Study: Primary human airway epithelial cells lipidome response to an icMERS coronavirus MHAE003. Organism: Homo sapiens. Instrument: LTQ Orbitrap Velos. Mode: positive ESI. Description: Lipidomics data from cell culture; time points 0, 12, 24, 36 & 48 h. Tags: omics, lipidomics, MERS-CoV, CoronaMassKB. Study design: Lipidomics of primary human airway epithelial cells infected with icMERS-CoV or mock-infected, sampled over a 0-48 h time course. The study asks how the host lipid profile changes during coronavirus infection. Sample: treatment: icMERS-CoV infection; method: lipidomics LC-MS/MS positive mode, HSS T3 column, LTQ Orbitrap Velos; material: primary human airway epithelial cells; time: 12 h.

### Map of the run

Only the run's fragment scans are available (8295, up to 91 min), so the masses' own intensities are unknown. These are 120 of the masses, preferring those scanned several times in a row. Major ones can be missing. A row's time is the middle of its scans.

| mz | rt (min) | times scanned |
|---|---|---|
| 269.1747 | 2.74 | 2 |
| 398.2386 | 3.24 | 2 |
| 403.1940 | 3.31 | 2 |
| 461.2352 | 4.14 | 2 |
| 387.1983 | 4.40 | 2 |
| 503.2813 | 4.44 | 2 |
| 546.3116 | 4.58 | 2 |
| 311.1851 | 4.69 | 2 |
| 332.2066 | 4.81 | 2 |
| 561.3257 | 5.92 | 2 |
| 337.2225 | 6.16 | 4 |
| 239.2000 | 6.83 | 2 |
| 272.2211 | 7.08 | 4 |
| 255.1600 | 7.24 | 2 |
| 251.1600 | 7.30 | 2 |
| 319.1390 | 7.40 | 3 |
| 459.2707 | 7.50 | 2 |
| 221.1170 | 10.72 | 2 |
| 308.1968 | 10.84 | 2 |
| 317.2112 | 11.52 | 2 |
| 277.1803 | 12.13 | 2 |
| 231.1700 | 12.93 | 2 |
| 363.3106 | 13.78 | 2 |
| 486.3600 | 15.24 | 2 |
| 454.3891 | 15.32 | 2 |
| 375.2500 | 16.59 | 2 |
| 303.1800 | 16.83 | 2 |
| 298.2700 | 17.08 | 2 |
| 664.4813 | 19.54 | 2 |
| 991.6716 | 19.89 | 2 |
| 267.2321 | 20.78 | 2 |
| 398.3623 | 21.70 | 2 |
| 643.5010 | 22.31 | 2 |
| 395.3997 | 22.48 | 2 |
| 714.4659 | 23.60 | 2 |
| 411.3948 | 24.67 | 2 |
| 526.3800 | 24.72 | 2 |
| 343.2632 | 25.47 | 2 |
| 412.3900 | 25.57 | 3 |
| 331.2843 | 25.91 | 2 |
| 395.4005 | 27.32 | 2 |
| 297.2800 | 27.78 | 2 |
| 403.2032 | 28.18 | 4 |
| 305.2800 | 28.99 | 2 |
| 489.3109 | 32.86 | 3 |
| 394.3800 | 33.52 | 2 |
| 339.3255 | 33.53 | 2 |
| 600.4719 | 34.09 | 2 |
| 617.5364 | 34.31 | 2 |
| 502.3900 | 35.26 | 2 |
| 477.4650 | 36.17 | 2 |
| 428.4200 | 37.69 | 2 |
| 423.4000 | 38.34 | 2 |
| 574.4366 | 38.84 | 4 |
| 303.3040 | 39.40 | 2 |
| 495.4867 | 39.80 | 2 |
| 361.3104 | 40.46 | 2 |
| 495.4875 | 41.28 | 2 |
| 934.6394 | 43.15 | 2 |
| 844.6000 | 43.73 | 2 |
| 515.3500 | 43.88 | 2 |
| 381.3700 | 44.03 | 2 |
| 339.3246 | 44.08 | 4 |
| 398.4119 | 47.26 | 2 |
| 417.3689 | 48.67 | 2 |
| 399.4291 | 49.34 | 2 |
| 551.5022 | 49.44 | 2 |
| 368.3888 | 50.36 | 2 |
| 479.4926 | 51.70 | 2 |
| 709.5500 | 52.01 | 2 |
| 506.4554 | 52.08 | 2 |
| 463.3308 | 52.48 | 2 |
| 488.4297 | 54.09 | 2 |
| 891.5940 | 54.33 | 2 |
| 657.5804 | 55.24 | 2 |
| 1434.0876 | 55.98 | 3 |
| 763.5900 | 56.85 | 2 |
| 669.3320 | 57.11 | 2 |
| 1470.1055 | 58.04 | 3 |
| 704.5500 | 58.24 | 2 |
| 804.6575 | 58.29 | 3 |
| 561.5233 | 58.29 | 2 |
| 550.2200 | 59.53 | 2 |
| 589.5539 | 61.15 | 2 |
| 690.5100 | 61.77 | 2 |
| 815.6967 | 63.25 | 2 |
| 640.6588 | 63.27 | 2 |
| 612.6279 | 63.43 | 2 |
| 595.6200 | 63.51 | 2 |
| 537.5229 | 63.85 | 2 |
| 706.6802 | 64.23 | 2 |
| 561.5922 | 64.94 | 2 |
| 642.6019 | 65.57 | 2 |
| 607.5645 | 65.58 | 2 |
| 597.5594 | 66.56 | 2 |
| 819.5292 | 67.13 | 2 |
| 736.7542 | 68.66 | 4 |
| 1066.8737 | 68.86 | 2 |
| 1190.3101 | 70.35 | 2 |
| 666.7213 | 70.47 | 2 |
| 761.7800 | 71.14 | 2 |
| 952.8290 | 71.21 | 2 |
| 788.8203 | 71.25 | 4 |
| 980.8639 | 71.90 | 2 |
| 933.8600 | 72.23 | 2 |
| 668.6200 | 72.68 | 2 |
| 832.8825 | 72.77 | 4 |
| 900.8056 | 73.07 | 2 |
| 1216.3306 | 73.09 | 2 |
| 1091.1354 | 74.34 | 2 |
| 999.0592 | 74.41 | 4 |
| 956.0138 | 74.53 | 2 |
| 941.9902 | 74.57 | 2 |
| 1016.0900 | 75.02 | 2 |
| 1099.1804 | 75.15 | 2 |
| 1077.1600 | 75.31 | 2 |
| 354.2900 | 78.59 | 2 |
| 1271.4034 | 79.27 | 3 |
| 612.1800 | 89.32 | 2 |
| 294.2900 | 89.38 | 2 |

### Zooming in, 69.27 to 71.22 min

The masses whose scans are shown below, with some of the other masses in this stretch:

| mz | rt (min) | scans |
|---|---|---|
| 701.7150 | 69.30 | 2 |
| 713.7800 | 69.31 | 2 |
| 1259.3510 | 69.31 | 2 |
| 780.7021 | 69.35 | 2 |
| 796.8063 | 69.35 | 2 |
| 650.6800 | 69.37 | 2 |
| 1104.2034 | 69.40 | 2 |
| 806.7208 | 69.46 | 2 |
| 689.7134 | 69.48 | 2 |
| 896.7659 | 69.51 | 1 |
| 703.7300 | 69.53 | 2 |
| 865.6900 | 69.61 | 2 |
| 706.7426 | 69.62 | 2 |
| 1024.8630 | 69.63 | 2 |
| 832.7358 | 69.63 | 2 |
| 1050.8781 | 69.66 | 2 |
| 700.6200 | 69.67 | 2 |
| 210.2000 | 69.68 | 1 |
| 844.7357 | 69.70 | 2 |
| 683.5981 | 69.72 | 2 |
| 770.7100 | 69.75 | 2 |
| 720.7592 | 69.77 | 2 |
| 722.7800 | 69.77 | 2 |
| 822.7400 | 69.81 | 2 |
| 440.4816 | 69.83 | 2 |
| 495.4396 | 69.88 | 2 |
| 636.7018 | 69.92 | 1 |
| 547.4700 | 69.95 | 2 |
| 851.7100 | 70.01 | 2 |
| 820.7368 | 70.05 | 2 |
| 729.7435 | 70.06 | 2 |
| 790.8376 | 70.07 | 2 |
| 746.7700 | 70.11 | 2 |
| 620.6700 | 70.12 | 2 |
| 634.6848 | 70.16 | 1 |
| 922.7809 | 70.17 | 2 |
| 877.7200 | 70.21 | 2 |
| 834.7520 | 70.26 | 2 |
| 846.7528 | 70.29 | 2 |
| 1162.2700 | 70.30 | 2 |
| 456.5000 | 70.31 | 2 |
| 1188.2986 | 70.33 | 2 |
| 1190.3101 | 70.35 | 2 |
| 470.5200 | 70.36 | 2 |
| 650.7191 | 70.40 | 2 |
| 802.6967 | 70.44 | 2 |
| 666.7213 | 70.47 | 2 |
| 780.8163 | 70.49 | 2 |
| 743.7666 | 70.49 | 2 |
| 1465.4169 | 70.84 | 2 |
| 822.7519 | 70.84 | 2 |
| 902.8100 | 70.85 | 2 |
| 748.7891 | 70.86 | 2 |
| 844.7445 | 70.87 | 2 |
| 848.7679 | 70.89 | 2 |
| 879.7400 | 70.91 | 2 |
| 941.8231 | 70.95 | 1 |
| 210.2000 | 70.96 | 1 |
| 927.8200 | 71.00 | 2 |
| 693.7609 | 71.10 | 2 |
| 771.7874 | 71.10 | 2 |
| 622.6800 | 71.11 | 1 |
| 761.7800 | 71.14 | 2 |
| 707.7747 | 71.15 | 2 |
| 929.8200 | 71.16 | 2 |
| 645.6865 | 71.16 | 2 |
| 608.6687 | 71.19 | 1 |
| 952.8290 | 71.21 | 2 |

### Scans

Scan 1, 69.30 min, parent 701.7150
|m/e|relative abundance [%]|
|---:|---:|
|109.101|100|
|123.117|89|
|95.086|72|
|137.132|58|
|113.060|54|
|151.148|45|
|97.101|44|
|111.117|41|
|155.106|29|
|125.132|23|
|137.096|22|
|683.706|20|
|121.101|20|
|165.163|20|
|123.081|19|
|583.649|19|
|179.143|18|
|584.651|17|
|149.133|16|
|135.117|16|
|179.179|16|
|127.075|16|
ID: Neutral losses: H2O to 683.706. Tentative formulas, best first: C48H93O2+ 0.90. If C48H93O2+: assigned product ions: 683.706 C48H91O+, 179.179 C13H23+, 179.143 C12H19O+, 165.163 C12H21+, 155.106 C9H15O2+, 151.148 C11H19+, 149.133 C11H17+, 137.132 C10H17+, 137.096 C9H13O+, 135.117 C10H15+, 127.075 C7H11O2+, 125.132 C9H17+, 123.117 C9H15+, 123.081 C8H11O+, 121.101 C9H13+, 113.060 C6H9O2+, 111.117 C8H15+, 109.101 C8H13+, 97.101 C7H13+, 95.086 C7H11+.

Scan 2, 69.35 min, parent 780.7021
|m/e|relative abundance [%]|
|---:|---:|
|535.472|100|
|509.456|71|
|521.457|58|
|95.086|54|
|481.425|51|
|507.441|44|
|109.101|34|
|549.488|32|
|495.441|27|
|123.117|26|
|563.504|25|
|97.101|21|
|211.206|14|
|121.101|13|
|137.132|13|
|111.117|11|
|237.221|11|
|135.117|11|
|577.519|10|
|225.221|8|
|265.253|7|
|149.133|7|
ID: Level 3: TG 45:1 | C48H90O6 | [M+NH4]+.
Assigned peaks: 95.086 C7H11+; 97.101 C7H13+; 109.101 C8H13+; 111.117 C8H15+; 121.101 C9H13+; 123.117 C9H15+; 135.117 C10H15+; 137.132 C10H17+; 149.133 C11H17+; 211.206 C14H27O+; 225.221 C15H29O+; 237.221 C16H29O+; 265.253 C18H33O+; 481.425 C30H57O4+; 495.441 C31H59O4+; 507.441 C32H59O4+; 509.456 C32H61O4+; 521.457 C33H61O4+; 535.472 C34H63O4+; 549.488 C35H65O4+; 563.504 C36H67O4+; 577.519 C37H69O4+

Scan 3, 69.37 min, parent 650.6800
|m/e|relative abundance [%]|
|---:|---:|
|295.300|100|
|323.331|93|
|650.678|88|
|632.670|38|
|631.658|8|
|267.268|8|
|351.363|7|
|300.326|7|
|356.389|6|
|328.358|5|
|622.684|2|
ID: Ion formula probably C43H88NO2+.
Assigned peaks: 267.268 C18H35O+; 295.300 C20H39O+; 300.326 C19H42NO+; 323.331 C22H43O+; 328.358 C21H46NO+; 351.363 C24H47O+; 356.389 C23H50NO+; 632.670 C43H86NO+ (loss of H2O); 650.678 C43H88NO2+ precursor

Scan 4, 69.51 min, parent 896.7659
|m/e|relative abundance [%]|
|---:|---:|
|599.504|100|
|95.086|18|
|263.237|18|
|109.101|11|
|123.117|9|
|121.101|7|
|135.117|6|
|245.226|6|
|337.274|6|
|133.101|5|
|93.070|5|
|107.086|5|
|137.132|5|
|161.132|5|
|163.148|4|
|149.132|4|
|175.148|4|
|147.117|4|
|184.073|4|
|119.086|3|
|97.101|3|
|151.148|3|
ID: triacylglycerol; TG 54:6; C57H98O6; [M+NH4]+.
Assigned peaks: 93.070 C7H9+; 95.086 C7H11+; 107.086 C8H11+; 109.101 C8H13+; 121.101 C9H13+; 123.117 C9H15+; 133.101 C10H13+; 135.117 C10H15+; 137.132 C10H17+; 149.132 C11H17+; 161.132 C12H17+; 163.148 C12H19+; 175.148 C13H19+; 245.226 C18H29+; 263.237 C18H31O+; 337.274 C21H37O3+; 599.504 C39H67O4+

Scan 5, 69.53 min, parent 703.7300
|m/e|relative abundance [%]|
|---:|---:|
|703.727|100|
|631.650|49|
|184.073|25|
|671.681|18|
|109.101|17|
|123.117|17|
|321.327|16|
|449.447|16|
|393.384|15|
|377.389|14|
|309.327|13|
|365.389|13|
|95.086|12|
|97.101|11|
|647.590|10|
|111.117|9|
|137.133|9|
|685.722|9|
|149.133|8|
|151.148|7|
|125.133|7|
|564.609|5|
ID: Neutral losses: H2O to 685.722. Small ions: 151.148 C11H19+, 149.133 C11H17+, 137.133 C10H17+, 125.133 C9H17+, 123.117 C9H15+, 111.117 C8H15+, 109.101 C8H13+, 97.101 C7H13+, 95.086 C7H11+.

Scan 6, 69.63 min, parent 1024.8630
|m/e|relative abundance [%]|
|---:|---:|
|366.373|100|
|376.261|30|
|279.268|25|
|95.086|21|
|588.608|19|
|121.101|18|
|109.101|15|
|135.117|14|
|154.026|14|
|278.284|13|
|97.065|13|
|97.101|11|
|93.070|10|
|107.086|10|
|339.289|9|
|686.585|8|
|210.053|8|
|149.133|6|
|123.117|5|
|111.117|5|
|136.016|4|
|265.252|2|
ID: Small ions: 149.133 C11H17+, 135.117 C10H15+, 123.117 C9H15+, 121.101 C9H13+, 109.101 C8H13+, 107.086 C8H11+, 97.101 C7H13+, 95.086 C7H11+, 93.070 C7H9+.

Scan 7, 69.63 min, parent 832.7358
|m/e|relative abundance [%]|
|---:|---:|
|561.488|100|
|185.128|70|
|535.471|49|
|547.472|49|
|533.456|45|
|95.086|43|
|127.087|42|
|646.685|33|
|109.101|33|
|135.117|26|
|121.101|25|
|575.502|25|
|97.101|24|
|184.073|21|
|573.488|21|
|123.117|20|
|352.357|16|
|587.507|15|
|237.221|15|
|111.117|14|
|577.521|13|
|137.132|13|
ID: Ion formula C52H98NO6+; adduct and structure open. Likely class: Glycerolipids.
Assigned peaks: 95.086 C7H11+; 97.101 C7H13+; 109.101 C8H13+; 111.117 C8H15+; 121.101 C9H13+; 123.117 C9H15+; 135.117 C10H15+; 137.132 C10H17+; 237.221 C16H29O+; 352.357 C23H46NO+; 533.456 C34H61O4+; 535.471 C34H63O4+; 547.472 C35H63O4+; 561.488 C36H65O4+; 573.488 C37H65O4+; 575.502 C37H67O4+; 577.521 C37H69O4+; 587.507 C38H67O4+; 646.685 C44H88NO+ (loss of C8H10O5)

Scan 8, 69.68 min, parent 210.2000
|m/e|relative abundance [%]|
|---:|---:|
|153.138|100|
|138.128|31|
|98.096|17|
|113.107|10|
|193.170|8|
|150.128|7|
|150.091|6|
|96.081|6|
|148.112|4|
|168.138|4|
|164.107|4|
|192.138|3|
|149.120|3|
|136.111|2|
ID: Unassigned.

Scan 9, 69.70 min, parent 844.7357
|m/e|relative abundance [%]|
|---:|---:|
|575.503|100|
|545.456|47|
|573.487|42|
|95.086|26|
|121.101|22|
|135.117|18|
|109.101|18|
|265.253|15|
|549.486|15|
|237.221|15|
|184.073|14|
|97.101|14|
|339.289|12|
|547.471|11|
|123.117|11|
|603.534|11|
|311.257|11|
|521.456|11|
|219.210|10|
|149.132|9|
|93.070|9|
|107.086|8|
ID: Lipid: TG 50:4 (C53H94O6, [M+NH4]+).
Assigned peaks: 93.070 C7H9+; 95.086 C7H11+; 97.101 C7H13+; 107.086 C8H11+; 109.101 C8H13+; 121.101 C9H13+; 123.117 C9H15+; 135.117 C10H15+; 149.132 C11H17+; 219.210 C16H27+; 237.221 C16H29O+; 265.253 C18H33O+; 311.257 C19H35O3+; 339.289 C21H39O3+; 521.456 C33H61O4+; 545.456 C35H61O4+; 547.471 C35H63O4+; 549.486 C35H65O4+; 573.487 C37H65O4+; 575.503 C37H67O4+; 603.534 C39H71O4+

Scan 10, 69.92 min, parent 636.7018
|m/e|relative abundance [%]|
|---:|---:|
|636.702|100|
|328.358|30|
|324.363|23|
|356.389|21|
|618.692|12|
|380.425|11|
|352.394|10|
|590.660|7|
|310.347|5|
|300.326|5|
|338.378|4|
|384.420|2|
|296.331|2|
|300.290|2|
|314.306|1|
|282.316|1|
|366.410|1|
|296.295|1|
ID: Ion formula probably C43H90NO+.
Assigned peaks: 296.331 C20H42N+; 300.326 C19H42NO+; 310.347 C21H44N+; 324.363 C22H46N+; 328.358 C21H46NO+; 338.378 C23H48N+; 352.394 C24H50N+; 356.389 C23H50NO+; 380.425 C26H54N+; 384.420 C25H54NO+; 590.660 C41H84N+ (loss of C2H6O); 618.692 C43H88N+ (loss of H2O); 636.702 C43H90NO+ precursor

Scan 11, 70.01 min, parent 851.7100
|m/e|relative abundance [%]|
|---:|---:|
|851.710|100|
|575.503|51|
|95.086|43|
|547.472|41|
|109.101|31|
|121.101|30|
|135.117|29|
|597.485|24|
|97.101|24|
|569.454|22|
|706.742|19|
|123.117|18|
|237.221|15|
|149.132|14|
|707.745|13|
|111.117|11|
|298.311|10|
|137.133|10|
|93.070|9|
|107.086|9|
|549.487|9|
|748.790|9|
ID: Ion C53H96NaO6+, likely [M+Na]+ of C53H96O6; structure open. Likely class: Glycerolipids.
Assigned peaks: 93.070 C7H9+; 95.086 C7H11+; 97.101 C7H13+; 107.086 C8H11+; 109.101 C8H13+; 111.117 C8H15+; 121.101 C9H13+; 123.117 C9H15+; 135.117 C10H15+; 137.133 C10H17+; 149.132 C11H17+; 237.221 C16H29O+; 851.710 C53H96NaO6+ precursor

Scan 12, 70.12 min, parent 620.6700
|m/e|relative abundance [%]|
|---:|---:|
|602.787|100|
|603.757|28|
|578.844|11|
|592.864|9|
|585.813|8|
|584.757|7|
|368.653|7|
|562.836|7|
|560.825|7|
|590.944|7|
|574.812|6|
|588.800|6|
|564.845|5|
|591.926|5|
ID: Reads as inorganic or metal-containing ion.

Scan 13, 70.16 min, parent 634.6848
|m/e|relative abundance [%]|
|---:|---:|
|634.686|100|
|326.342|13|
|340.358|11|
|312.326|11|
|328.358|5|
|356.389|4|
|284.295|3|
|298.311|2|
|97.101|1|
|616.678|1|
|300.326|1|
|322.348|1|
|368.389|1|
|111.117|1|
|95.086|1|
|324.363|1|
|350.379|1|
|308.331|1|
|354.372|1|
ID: Tentative formulas, best first: C43H88NO+ 0.77. If C43H88NO+: assigned product ions: 616.678 C43H86N+, 368.389 C24H50NO+, 356.389 C23H50NO+, 354.372 C23H48NO+, 350.379 C24H48N+, 340.358 C22H46NO+, 328.358 C21H46NO+, 326.342 C21H44NO+, 324.363 C22H46N+, 322.348 C22H44N+, 312.326 C20H42NO+, 308.331 C21H42N+, 300.326 C19H42NO+, 298.311 C19H40NO+, 284.295 C18H38NO+, 111.117 C8H15+, 97.101 C7H13+, 95.086 C7H11+.

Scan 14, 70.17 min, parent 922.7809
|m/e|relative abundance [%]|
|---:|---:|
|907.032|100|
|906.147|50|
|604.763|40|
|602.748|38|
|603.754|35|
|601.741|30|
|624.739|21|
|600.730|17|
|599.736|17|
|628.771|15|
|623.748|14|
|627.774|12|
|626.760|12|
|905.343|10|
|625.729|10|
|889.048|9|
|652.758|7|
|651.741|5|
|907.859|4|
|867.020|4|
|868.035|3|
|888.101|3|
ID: Ion formula C59H104NO6+; adduct and structure open. This scan alone may not settle the call.

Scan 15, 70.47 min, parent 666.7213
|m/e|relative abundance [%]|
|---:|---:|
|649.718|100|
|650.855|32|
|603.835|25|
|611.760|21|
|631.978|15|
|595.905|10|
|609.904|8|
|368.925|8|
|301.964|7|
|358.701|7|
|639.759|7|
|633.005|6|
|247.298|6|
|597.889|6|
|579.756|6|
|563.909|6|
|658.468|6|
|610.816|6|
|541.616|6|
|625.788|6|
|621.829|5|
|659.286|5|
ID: Reads as inorganic or metal-containing ion.

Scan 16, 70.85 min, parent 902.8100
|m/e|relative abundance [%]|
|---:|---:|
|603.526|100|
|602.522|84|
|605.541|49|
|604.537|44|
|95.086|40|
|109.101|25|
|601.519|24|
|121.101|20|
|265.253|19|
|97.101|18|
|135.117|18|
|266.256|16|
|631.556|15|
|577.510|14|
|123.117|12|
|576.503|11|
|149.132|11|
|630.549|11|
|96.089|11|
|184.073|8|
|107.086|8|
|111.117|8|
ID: Ion formula probably C57H108NO6+. Likely class: Glycerolipids. This scan alone may not settle the call.
Assigned peaks: 95.086 C7H11+; 97.101 C7H13+; 107.086 C8H11+; 109.101 C8H13+; 111.117 C8H15+; 121.101 C9H13+; 123.117 C9H15+; 135.117 C10H15+; 149.132 C11H17+; 265.253 C18H33O+; 577.510 C36H67NO4+•; 601.519 C39H69O4+; 603.526 C38H69NO4+•; 605.541 C38H71NO4+•; 630.549 C40H72NO4+; 631.556 C40H73NO4+•

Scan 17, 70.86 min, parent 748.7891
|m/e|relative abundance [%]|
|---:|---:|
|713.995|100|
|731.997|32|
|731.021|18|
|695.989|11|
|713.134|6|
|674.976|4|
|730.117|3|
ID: Ion formula probably C50H102NO2+. This scan alone may not settle the call. Some main peaks are unassigned, so the spectrum may be mixed.

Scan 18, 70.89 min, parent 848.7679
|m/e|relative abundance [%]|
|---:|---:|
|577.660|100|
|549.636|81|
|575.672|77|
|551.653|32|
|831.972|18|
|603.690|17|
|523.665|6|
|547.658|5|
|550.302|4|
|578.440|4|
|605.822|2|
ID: Ion formula probably C53H102NO6+.

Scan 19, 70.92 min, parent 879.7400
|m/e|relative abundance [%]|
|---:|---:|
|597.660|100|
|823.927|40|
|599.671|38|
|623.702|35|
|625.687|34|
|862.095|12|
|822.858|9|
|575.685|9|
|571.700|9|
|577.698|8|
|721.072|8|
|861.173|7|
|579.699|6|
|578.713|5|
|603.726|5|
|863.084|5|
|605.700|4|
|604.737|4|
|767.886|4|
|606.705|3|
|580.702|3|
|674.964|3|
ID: Ion formula C55H100NaO6+; adduct and structure open. This scan alone may not settle the call.

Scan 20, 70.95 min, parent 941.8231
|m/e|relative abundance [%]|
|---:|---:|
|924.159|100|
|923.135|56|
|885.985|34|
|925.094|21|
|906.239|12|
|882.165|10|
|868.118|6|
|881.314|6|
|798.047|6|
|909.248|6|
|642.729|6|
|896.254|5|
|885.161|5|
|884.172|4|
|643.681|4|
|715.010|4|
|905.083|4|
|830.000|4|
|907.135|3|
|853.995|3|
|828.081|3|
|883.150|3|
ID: Ion formula probably C59H109N2O6+. This ion alone may not settle the call. Some main peaks are unassigned, so the spectrum may be mixed.

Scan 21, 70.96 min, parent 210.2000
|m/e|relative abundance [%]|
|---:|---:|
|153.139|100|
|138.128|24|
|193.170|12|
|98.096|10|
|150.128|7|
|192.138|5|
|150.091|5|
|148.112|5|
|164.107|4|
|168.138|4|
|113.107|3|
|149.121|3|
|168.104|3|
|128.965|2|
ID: No confident match or formula.

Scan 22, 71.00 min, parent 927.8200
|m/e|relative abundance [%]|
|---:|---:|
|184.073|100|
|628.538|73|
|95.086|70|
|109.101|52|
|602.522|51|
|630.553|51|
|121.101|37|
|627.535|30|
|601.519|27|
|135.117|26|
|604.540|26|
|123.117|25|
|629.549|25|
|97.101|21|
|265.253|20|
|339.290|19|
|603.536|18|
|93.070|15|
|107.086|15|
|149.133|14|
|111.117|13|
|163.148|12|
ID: Small ions: 163.148 C12H19+, 149.133 C11H17+, 135.117 C10H15+, 123.117 C9H15+, 121.101 C9H13+, 111.117 C8H15+, 109.101 C8H13+, 107.086 C8H11+, 97.101 C7H13+, 95.086 C7H11+, 93.070 C7H9+.

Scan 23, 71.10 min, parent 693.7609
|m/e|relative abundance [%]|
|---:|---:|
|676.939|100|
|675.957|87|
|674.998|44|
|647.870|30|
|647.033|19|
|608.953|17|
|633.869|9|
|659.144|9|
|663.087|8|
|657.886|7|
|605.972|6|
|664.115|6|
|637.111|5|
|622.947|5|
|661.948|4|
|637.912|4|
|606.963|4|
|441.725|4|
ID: Reads as inorganic or metal-containing ion.

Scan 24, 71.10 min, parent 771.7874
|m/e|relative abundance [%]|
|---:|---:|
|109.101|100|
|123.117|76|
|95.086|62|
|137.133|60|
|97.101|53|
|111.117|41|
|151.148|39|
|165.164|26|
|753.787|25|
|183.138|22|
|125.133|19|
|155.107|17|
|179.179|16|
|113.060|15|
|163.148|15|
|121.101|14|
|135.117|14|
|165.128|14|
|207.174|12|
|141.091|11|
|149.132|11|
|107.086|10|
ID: Small ions: 165.164 C12H21+, 163.148 C12H19+, 151.148 C11H19+, 149.132 C11H17+, 137.133 C10H17+, 135.117 C10H15+, 125.133 C9H17+, 123.117 C9H15+, 121.101 C9H13+, 111.117 C8H15+, 109.101 C8H13+, 107.086 C8H11+, 97.101 C7H13+, 95.086 C7H11+.

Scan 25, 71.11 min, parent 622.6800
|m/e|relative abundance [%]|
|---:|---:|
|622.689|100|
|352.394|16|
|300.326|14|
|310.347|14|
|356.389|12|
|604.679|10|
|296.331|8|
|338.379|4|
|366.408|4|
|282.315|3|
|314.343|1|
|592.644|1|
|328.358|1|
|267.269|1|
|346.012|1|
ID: Ion C42H88NO+, likely [M+H]+ of C42H87NO; structure open.
Assigned peaks: 282.315 C19H40N+; 296.331 C20H42N+; 300.326 C19H42NO+; 310.347 C21H44N+; 314.343 C20H44NO+; 328.358 C21H46NO+; 338.379 C23H48N+; 352.394 C24H50N+; 356.389 C23H50NO+; 366.408 C25H52N+; 604.679 C42H86N+ (loss of H2O); 622.689 C42H88NO+ precursor

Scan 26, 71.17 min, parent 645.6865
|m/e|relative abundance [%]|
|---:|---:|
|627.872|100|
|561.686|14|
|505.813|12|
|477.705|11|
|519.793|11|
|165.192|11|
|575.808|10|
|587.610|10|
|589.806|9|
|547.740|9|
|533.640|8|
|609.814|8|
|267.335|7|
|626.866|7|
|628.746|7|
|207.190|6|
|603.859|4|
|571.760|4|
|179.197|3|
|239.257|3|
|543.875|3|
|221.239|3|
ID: Reads as inorganic or metal-containing ion.

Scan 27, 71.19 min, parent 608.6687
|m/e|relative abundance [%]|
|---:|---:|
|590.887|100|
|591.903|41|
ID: Reads as inorganic or metal-containing ion. This scan alone may not settle the call.

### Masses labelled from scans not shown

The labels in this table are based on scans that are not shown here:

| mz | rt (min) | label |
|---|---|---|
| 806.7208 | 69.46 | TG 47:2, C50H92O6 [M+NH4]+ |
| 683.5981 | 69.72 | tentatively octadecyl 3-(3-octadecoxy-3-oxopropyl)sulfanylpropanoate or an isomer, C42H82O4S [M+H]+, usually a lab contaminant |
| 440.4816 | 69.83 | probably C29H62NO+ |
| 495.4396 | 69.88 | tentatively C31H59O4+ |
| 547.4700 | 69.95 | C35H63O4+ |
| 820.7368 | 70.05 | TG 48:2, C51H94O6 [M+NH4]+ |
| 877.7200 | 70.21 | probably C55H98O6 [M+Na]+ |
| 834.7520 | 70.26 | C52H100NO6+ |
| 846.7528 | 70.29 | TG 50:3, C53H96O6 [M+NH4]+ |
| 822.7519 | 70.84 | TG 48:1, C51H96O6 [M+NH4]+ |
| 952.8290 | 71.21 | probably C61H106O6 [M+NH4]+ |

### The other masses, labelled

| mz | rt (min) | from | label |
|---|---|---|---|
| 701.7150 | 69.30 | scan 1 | no label |
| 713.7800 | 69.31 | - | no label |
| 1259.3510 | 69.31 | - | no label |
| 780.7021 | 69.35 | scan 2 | TG 45:1, C48H90O6 [M+NH4]+ |
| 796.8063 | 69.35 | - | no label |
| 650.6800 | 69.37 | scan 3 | tentatively C43H88NO2+ |
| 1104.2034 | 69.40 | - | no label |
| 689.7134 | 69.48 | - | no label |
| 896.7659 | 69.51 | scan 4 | TG 54:6, C57H98O6 [M+NH4]+ |
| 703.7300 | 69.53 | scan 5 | no label |
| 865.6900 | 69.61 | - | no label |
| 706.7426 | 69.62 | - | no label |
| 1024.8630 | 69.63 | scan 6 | no label |
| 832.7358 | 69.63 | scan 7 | C52H98NO6+ |
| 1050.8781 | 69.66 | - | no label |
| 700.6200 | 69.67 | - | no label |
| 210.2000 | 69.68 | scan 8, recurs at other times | no label (perhaps background, or a peak's tail) |
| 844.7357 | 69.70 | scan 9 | TG 50:4, C53H94O6 [M+NH4]+ |
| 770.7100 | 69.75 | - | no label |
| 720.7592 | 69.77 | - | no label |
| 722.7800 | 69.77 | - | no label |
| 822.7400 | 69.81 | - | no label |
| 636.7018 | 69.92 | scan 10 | tentatively C43H90NO+ |
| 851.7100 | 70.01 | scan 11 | probably C53H96O6 [M+Na]+ |
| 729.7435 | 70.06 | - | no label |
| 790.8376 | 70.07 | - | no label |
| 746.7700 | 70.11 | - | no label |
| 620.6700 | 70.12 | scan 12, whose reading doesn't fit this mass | no label |
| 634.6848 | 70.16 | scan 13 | no label |
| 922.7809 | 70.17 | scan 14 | probably C59H104NO6+ |
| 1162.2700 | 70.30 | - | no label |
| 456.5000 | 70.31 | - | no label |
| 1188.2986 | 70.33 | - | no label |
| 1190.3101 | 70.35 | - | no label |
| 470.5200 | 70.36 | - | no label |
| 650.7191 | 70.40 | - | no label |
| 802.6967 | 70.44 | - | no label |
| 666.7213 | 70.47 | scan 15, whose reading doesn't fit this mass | no label |
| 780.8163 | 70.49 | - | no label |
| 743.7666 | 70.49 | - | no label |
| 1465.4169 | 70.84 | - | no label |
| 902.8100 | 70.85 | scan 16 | tentatively C57H108NO6+ |
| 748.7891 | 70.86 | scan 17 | tentatively C50H102NO2+ (the spectrum may be mixed) |
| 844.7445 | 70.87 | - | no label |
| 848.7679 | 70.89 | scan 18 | tentatively C53H102NO6+ |
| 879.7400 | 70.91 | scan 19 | probably C55H100NaO6+ |
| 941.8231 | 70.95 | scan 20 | tentatively C59H109N2O6+ (the spectrum may be mixed) |
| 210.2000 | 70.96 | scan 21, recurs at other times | no label (perhaps background, or a peak's tail) |
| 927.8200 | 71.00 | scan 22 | no label |
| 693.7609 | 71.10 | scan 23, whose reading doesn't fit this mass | no label |
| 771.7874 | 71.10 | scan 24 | no label |
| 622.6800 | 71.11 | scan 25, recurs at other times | probably C42H87NO [M+H]+ (perhaps background, or a peak's tail) |
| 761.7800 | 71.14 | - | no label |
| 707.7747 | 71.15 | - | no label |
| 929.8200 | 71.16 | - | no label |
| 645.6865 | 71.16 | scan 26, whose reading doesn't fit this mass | no label |
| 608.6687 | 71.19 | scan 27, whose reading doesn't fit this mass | no label |